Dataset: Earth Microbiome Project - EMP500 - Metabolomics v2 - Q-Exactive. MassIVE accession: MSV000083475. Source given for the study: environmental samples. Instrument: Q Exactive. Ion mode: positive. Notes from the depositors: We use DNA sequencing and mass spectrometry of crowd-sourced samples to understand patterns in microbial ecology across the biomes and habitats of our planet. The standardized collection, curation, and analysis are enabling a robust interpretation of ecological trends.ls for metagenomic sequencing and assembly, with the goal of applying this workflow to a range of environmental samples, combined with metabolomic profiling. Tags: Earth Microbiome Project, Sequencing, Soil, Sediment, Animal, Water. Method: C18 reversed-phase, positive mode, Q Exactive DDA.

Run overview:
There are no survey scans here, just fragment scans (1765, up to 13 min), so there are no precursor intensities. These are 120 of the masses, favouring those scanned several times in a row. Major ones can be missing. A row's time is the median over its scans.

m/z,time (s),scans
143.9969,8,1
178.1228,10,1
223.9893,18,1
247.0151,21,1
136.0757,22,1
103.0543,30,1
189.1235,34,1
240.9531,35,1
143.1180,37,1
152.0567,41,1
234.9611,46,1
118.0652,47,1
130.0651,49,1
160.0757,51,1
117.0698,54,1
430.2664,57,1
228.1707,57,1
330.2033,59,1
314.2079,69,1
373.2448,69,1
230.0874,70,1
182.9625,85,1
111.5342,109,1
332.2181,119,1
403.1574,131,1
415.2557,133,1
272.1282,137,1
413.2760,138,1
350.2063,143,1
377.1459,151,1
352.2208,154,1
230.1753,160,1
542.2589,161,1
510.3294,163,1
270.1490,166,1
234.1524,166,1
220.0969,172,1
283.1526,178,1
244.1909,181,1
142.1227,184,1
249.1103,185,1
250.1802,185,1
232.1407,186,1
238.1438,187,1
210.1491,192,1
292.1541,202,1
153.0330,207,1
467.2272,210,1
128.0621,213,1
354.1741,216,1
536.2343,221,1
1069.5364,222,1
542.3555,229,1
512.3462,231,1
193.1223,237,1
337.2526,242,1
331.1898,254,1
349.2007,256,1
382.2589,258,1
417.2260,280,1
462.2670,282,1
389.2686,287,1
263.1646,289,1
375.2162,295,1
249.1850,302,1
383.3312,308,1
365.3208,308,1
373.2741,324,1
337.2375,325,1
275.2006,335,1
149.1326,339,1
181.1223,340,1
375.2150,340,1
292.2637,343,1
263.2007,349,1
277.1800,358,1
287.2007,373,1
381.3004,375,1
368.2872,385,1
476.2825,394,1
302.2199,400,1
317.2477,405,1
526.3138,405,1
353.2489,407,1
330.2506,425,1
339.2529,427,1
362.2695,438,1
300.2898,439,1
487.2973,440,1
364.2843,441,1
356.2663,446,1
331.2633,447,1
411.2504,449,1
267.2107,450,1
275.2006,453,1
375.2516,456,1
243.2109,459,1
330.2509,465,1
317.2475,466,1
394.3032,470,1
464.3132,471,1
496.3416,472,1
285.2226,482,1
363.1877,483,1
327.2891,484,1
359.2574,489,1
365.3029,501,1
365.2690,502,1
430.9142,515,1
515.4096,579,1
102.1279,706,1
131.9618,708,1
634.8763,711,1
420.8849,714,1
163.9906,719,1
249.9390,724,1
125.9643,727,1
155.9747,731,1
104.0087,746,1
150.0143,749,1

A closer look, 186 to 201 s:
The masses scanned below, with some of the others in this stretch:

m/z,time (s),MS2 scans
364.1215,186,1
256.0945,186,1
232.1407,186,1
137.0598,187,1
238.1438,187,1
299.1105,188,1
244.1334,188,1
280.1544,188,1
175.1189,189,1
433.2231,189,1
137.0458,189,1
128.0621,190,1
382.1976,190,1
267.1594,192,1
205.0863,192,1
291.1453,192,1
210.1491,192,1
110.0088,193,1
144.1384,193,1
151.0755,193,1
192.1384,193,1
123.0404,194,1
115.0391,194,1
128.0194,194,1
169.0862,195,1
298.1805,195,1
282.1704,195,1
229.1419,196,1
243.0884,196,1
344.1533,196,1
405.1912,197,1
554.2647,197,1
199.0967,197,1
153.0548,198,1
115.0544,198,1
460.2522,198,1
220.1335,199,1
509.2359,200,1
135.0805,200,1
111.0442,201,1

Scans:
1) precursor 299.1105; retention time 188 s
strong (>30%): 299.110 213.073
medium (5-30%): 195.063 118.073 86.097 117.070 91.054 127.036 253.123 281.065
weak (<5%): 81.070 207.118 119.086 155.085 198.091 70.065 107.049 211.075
Low-mass fragments fit 155.085 C12H11+, 119.086 C9H11+, 117.070 C9H9+, 107.049 C7H7O+, 91.054 C7H7+, 86.097 C5H12N+, 81.070 C6H9+, 70.065 C4H8N+.

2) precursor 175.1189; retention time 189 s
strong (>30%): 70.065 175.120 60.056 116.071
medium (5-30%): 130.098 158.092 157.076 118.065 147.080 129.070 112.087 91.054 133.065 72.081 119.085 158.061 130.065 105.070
The ion is C6H15N4O2+. Likely class: Carboxylic acids and derivatives. May be an in-source fragment.
Peak formulas, by exact mass:
  70.065 = C4H8N+
  72.081 = C4H10N+
  112.087 = C5H10N3+
  116.071 = C5H10NO2+
  130.098 = C5H12N3O+
  158.092 = C6H12N3O2+
  175.120 = C6H15N4O2+ precursor

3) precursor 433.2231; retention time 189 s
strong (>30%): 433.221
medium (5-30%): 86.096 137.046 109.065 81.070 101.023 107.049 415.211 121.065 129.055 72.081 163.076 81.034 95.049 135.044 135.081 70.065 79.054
Ranked ion formulas (unconfirmed): C25H29N4O3+, score 0.64; C17H33N6O5S+, score 0.10. If right, neutral C25H28N4O3, [M+H]+. If C25H29N4O3+: fragment formulas: 163.076 C10H11O2+, 137.046 C5H5N4O+, 135.081 C9H11O+, 135.044 C8H7O2+, 129.055 C6H9O3+, 121.065 C8H9O+, 109.065 C7H9O+, 107.049 C7H7O+, 101.023 C4H5O3+, 95.049 C6H7O+, 86.096 C5H12N+, 81.070 C6H9+, 81.034 C5H5O+, 79.054 C6H7+, 72.081 C4H10N+, 70.065 C4H8N+.

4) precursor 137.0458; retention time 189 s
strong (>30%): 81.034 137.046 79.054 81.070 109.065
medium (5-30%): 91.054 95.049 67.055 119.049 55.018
The ion is C5H5N4O+.

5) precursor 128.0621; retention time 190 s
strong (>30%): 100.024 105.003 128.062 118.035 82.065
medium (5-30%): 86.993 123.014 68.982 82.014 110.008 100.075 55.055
No confident match or formula.

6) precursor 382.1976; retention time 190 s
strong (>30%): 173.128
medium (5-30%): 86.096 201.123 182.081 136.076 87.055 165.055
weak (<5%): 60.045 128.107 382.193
C18H28N3O6+; most likely C18H27N3O6 as [M+H]+. No structure assigned. Likely class: Polypeptides.
Peak formulas, by exact mass:
  60.045 = C2H6NO+
  86.096 = C5H12N+
  87.055 = C3H7N2O+
  128.107 = C7H14NO+
  136.076 = C8H10NO+
  165.055 = C9H9O3+
  173.128 = C8H17N2O2+
  182.081 = C9H12NO3+
  201.123 = C9H17N2O3+
  382.193 = C18H28N3O6+ precursor

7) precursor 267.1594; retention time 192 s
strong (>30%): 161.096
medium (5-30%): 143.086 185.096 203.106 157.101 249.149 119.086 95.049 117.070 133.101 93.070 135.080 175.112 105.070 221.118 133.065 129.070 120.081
The ion is C15H23O4+.
Peak formulas, by exact mass:
  93.070 = C7H9+
  95.049 = C6H7O+
  105.070 = C8H9+
  117.070 = C9H9+
  119.086 = C9H11+
  129.070 = C10H9+
  133.065 = C9H9O+
  135.080 = C9H11O+
  143.086 = C11H11+
  157.101 = C12H13+
  161.096 = C11H13O+
  175.112 = C12H15O+
  185.096 = C13H13O+
  203.106 = C13H15O2+
  221.118 = C13H17O3+
  249.149 = C15H21O3+

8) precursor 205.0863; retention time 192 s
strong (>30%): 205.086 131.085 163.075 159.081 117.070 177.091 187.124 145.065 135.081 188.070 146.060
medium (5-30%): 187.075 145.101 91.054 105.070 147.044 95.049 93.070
The ion is C12H13O3+.
Peak formulas, by exact mass:
  91.054 = C7H7+
  93.070 = C7H9+
  95.049 = C6H7O+
  105.070 = C8H9+
  117.070 = C9H9+
  135.081 = C9H11O+
  145.065 = C10H9O+
  147.044 = C9H7O2+
  159.081 = C11H11O+
  163.075 = C10H11O2+
  177.091 = C11H13O2+
  187.075 = C12H11O2+
  205.086 = C12H13O3+ precursor

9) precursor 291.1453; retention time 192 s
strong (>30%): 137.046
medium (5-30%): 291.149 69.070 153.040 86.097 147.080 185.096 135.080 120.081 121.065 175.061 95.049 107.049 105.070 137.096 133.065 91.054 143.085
Tentative composition C14H19N4O3+.
Peak formulas, by exact mass:
  69.070 = C5H9+
  86.097 = C5H12N+
  91.054 = C7H7+
  95.049 = C6H7O+
  105.070 = C8H9+
  107.049 = C7H7O+
  120.081 = C8H10N+
  121.065 = C8H9O+
  133.065 = C9H9O+
  135.080 = C9H11O+
  137.046 = C5H5N4O+
  137.096 = C9H13O+
  143.085 = C11H11+
  147.080 = C10H11O+
  153.040 = C5H5N4O2+
  175.061 = C8H7N4O+

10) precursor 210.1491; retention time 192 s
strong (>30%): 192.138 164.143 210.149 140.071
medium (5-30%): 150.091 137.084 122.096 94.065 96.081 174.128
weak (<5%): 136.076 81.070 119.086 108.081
C12H20NO2+; most likely C12H19NO2 as [M+H]+. No structure assigned.
Peak formulas, by exact mass:
  81.070 = C6H9+
  94.065 = C6H8N+
  96.081 = C6H10N+
  108.081 = C7H10N+
  119.086 = C9H11+
  122.096 = C8H12N+
  136.076 = C8H10NO+
  137.084 = C8H11NO+•
  140.071 = C7H10NO2+
  150.091 = C9H12NO+
  164.143 = C11H18N+
  174.128 = C12H16N+
  192.138 = C12H18NO+
  210.149 = C12H20NO2+ precursor

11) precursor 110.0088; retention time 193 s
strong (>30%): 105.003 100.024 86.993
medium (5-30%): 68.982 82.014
Reads as magnesium adduct ion (MgC3H4NO2+).

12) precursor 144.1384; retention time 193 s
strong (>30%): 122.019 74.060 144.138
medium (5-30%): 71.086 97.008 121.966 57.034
C8H18NO+; most likely C8H17NO as [M+H]+. No structure assigned.

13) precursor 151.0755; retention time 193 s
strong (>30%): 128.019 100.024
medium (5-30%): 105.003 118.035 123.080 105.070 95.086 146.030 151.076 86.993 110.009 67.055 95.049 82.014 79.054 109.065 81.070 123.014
Tentative composition C9H11O2+. Much of the strong signal is not assigned to this ion.

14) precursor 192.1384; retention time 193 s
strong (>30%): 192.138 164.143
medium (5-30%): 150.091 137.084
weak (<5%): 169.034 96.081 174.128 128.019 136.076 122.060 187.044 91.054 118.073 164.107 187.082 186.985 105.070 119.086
Appears at about the same time as scan 10, and together they fit one molecule, C12H19NO2, as [M+H]+ there and [M+H-H2O]+ here. The ion is then C12H18NO+.
Peak formulas, by exact mass:
  91.054 = C7H7+
  96.081 = C6H10N+
  105.070 = C8H9+
  119.086 = C9H11+
  122.060 = C7H8NO+
  136.076 = C8H10NO+
  137.084 = C8H11NO+•
  150.091 = C9H12NO+
  164.107 = C10H14NO+
  164.143 = C11H18N+
  174.128 = C12H16N+
  192.138 = C12H18NO+ precursor

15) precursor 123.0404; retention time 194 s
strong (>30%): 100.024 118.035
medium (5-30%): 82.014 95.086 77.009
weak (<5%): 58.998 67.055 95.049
Reads as magnesium adduct ion (MgC4H7N2O+).

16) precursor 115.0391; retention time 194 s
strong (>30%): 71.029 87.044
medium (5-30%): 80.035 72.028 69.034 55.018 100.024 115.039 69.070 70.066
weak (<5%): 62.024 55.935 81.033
The ion is C5H7O3+. Much of the strong signal is not assigned to this ion.

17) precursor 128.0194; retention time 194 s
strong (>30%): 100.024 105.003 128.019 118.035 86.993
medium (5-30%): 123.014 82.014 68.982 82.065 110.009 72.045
Reads as magnesium adduct ion (MgC3H6NO3+).

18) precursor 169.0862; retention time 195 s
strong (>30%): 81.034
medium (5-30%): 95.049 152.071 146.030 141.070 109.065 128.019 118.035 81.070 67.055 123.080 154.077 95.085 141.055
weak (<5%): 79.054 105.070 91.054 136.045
C9H13O3+; most likely C9H12O3 as [M+H]+. No structure assigned.
Chance of each structure for C9H12O3 [M+H]+:
  CCOC(=O)CCc1ccco1, p=31%
  ethyl 2-(2H-pyran-2-yl)acetate, CCOC(=O)CC1C=CC=CO1, p=4%
  something else, p=65%
Peak formulas, by exact mass:
  67.055 = C5H7+
  79.054 = C6H7+
  81.034 = C5H5O+
  81.070 = C6H9+
  91.054 = C7H7+
  95.049 = C6H7O+
  95.085 = C7H11+
  105.070 = C8H9+
  109.065 = C7H9O+
  123.080 = C8H11O+
  141.055 = C7H9O3+

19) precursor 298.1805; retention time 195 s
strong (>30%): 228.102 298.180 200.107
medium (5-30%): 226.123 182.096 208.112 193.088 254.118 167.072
C19H24NO2+; most likely C19H23NO2 as [M+H]+. No structure assigned.
Chance of each structure for C19H23NO2 [M+H]+:
  CCCCCn1c(-c2ccc(C)cc2C)ccc(C=O)c1=O, p=13%
  CCCCCn1c(-c2cc(C)ccc2C)ccc(C=O)c1=O, p=7%
  6-(4-ethylphenyl)-2-oxo-1-pentylpyridine-3-carbaldehyde, CCCCCn1c(-c2ccc(CC)cc2)ccc(C=O)c1=O, p=4%
  something else, p=76%
Peak formulas, by exact mass:
  182.096 = C13H12N+
  200.107 = C13H14NO+
  208.112 = C15H14N+
  226.123 = C15H16NO+
  228.102 = C14H14NO2+
  254.118 = C16H16NO2+
  298.180 = C19H24NO2+ precursor

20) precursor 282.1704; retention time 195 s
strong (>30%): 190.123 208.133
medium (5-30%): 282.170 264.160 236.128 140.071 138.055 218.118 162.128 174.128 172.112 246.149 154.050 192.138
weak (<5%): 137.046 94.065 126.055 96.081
The ion is C15H24NO4+.
Peak formulas, by exact mass:
  94.065 = C6H8N+
  96.081 = C6H10N+
  126.055 = C6H8NO2+
  138.055 = C7H8NO2+
  140.071 = C7H10NO2+
  154.050 = C7H8NO3+
  162.128 = C11H16N+
  172.112 = C12H14N+
  174.128 = C12H16N+
  190.123 = C12H16NO+
  192.138 = C12H18NO+
  208.133 = C12H18NO2+
  218.118 = C13H16NO2+
  236.128 = C13H18NO3+
  246.149 = C15H20NO2+
  264.160 = C15H22NO3+
  282.170 = C15H24NO4+ precursor

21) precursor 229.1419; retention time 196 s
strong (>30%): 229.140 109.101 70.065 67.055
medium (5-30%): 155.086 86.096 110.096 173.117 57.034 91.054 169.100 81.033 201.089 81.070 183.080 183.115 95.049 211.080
Low-mass fragments fit 173.117 C9H17O3+, 110.096 C7H12N+, 109.101 C8H13+, 95.049 C6H7O+, 86.096 C5H12N+, 81.070 C6H9+, 81.033 C5H5O+, 70.065 C4H8N+, 67.055 C5H7+.

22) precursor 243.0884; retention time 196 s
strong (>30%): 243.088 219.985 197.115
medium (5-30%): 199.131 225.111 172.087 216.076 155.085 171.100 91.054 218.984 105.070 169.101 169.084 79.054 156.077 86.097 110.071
Tentative composition C12H11N4O2+. A better scan would help confirm this.

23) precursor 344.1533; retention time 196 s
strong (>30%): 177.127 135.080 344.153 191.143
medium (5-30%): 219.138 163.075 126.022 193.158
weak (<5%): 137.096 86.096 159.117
Tentative composition C16H26NO5S+.
Peak formulas, by exact mass:
  86.096 = C5H12N+
  126.022 = C2H8NO3S+
  135.080 = C9H11O+
  137.096 = C9H13O+
  159.117 = C12H15+
  163.075 = C10H11O2+
  177.127 = C12H17O+
  191.143 = C13H19O+
  193.158 = C13H21O+
  219.138 = C14H19O2+
  344.153 = C16H26NO5S+ precursor

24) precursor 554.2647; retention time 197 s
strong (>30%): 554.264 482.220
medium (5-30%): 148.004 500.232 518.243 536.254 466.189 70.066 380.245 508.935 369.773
Losses from the precursor: H2O to 536.254, 2 H2O to 518.243, 3 H2O to 500.232. Low-mass fragments fit 70.066 C4H8N+.

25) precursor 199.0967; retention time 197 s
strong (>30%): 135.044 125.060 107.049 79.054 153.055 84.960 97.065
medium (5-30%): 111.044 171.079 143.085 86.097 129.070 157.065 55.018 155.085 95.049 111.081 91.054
Losses from the precursor: C2H6O to 153.055. Low-mass fragments fit 153.055 C8H9O3+, 125.060 C7H9O2+, 111.081 C7H11O+, 111.044 C6H7O2+, 107.049 C7H7O+, 97.065 C6H9O+, 95.049 C6H7O+, 91.054 C7H7+, 79.054 C6H7+, 55.018 C3H3O+.

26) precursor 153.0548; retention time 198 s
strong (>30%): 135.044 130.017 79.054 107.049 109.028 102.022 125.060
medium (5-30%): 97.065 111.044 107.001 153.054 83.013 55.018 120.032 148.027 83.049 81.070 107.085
The ion is C8H9O3+.
Chance of each structure for C8H8O3 [M+H]+:
  Tetrahydrophthalic anhydride, O=C1OC(=O)C2CC=CCC12, p=5%
  Ortho-Vanillin, COc1cccc(C=O)c1O, p=5%
  something else, p=90%
Peak formulas, by exact mass:
  55.018 = C3H3O+
  79.054 = C6H7+
  81.070 = C6H9+
  83.013 = C4H3O2+
  83.049 = C5H7O+
  97.065 = C6H9O+
  107.049 = C7H7O+
  109.028 = C6H5O2+
  111.044 = C6H7O2+
  125.060 = C7H9O2+
  135.044 = C8H7O2+
  153.054 = C8H9O3+ precursor

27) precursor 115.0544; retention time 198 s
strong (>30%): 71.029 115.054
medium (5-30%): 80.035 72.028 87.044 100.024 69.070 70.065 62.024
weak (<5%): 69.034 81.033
Likely inorganic or metal-containing ion. A better scan would help confirm this.

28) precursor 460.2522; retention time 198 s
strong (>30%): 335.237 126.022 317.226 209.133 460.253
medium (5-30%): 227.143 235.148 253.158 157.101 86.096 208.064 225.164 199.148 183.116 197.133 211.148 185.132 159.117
Tentative composition C26H38NO4S+.
Peak formulas, by exact mass:
  86.096 = C5H12N+
  126.022 = C2H8NO3S+
  157.101 = C12H13+
  159.117 = C12H15+
  183.116 = C14H15+
  185.132 = C14H17+
  197.133 = C15H17+
  199.148 = C15H19+
  208.064 = C7H14NO4S+
  209.133 = C16H17+
  211.148 = C16H19+
  225.164 = C17H21+
  227.143 = C16H19O+
  235.148 = C18H19+
  253.158 = C18H21O+
  317.226 = C24H29+
  335.237 = C24H31O+
  460.253 = C26H38NO4S+ precursor

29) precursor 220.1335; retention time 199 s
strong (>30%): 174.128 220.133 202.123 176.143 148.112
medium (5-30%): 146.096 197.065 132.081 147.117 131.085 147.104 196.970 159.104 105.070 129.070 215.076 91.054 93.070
The ion is C13H18NO2+.
Peak formulas, by exact mass:
  91.054 = C7H7+
  93.070 = C7H9+
  105.070 = C8H9+
  129.070 = C10H9+
  132.081 = C9H10N+
  146.096 = C10H12N+
  147.104 = C10H13N+•
  147.117 = C11H15+
  148.112 = C10H14N+
  159.104 = C11H13N+•
  174.128 = C12H16N+
  176.143 = C12H18N+
  202.123 = C13H16NO+
  220.133 = C13H18NO2+ precursor

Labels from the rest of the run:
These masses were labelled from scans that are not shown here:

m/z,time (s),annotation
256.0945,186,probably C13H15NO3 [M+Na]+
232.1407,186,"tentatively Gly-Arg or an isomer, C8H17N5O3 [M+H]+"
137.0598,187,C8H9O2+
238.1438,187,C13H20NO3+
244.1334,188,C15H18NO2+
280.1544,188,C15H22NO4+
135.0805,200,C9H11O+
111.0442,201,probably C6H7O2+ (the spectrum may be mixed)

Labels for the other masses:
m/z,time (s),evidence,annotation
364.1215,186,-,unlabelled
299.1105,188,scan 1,unlabelled
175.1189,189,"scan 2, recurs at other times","C6H15N4O2+ (perhaps background, or a peak's tail)"
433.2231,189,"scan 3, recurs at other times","unlabelled (perhaps background, or a peak's tail)"
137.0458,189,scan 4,probably C5H5N4O+
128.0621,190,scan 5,unlabelled
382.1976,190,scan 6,probably C18H27N3O6 [M+H]+
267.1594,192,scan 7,C15H23O4+
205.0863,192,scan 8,C12H13O3+
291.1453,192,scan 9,tentatively C14H19N4O3+
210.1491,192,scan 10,probably C12H19NO2 [M+H]+
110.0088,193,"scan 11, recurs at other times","probably a magnesium adduct ion (perhaps background, or a peak's tail)"
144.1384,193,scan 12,probably C8H17NO [M+H]+
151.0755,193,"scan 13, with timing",probably [M+H-H2O]+ of the molecule that gives 169.0862 (C9H12O3)
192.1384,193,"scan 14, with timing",probably [M+H-H2O]+ of the molecule that gives 210.1491 (C12H19NO2)
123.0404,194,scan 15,probably a magnesium adduct ion
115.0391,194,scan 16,probably C5H7O3+ (the spectrum may be mixed)
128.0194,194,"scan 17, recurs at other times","probably a magnesium adduct ion (perhaps background, or a peak's tail)"
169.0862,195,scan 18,probably C9H12O3 [M+H]+
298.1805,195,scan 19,probably C19H23NO2 [M+H]+
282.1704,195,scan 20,C15H24NO4+
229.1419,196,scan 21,unlabelled
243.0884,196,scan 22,tentatively C12H11N4O2+
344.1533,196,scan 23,tentatively C16H26NO5S+
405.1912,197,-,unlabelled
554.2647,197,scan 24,unlabelled
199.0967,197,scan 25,unlabelled
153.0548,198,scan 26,C8H9O3+
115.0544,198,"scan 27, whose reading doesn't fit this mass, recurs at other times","unlabelled (perhaps background, or a peak's tail)"
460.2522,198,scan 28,tentatively C26H38NO4S+
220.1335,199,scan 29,C13H18NO2+
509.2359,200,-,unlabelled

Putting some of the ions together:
- At 192 s, 2 masses probably come from one molecule, C12H19NO2: 210.1491 [M+H]+ and 192.1384 [M+H-H2O]+.
- At 195 s, 2 masses probably come from one molecule, C9H12O3: 169.0862 [M+H]+ and 151.0755 [M+H-H2O]+.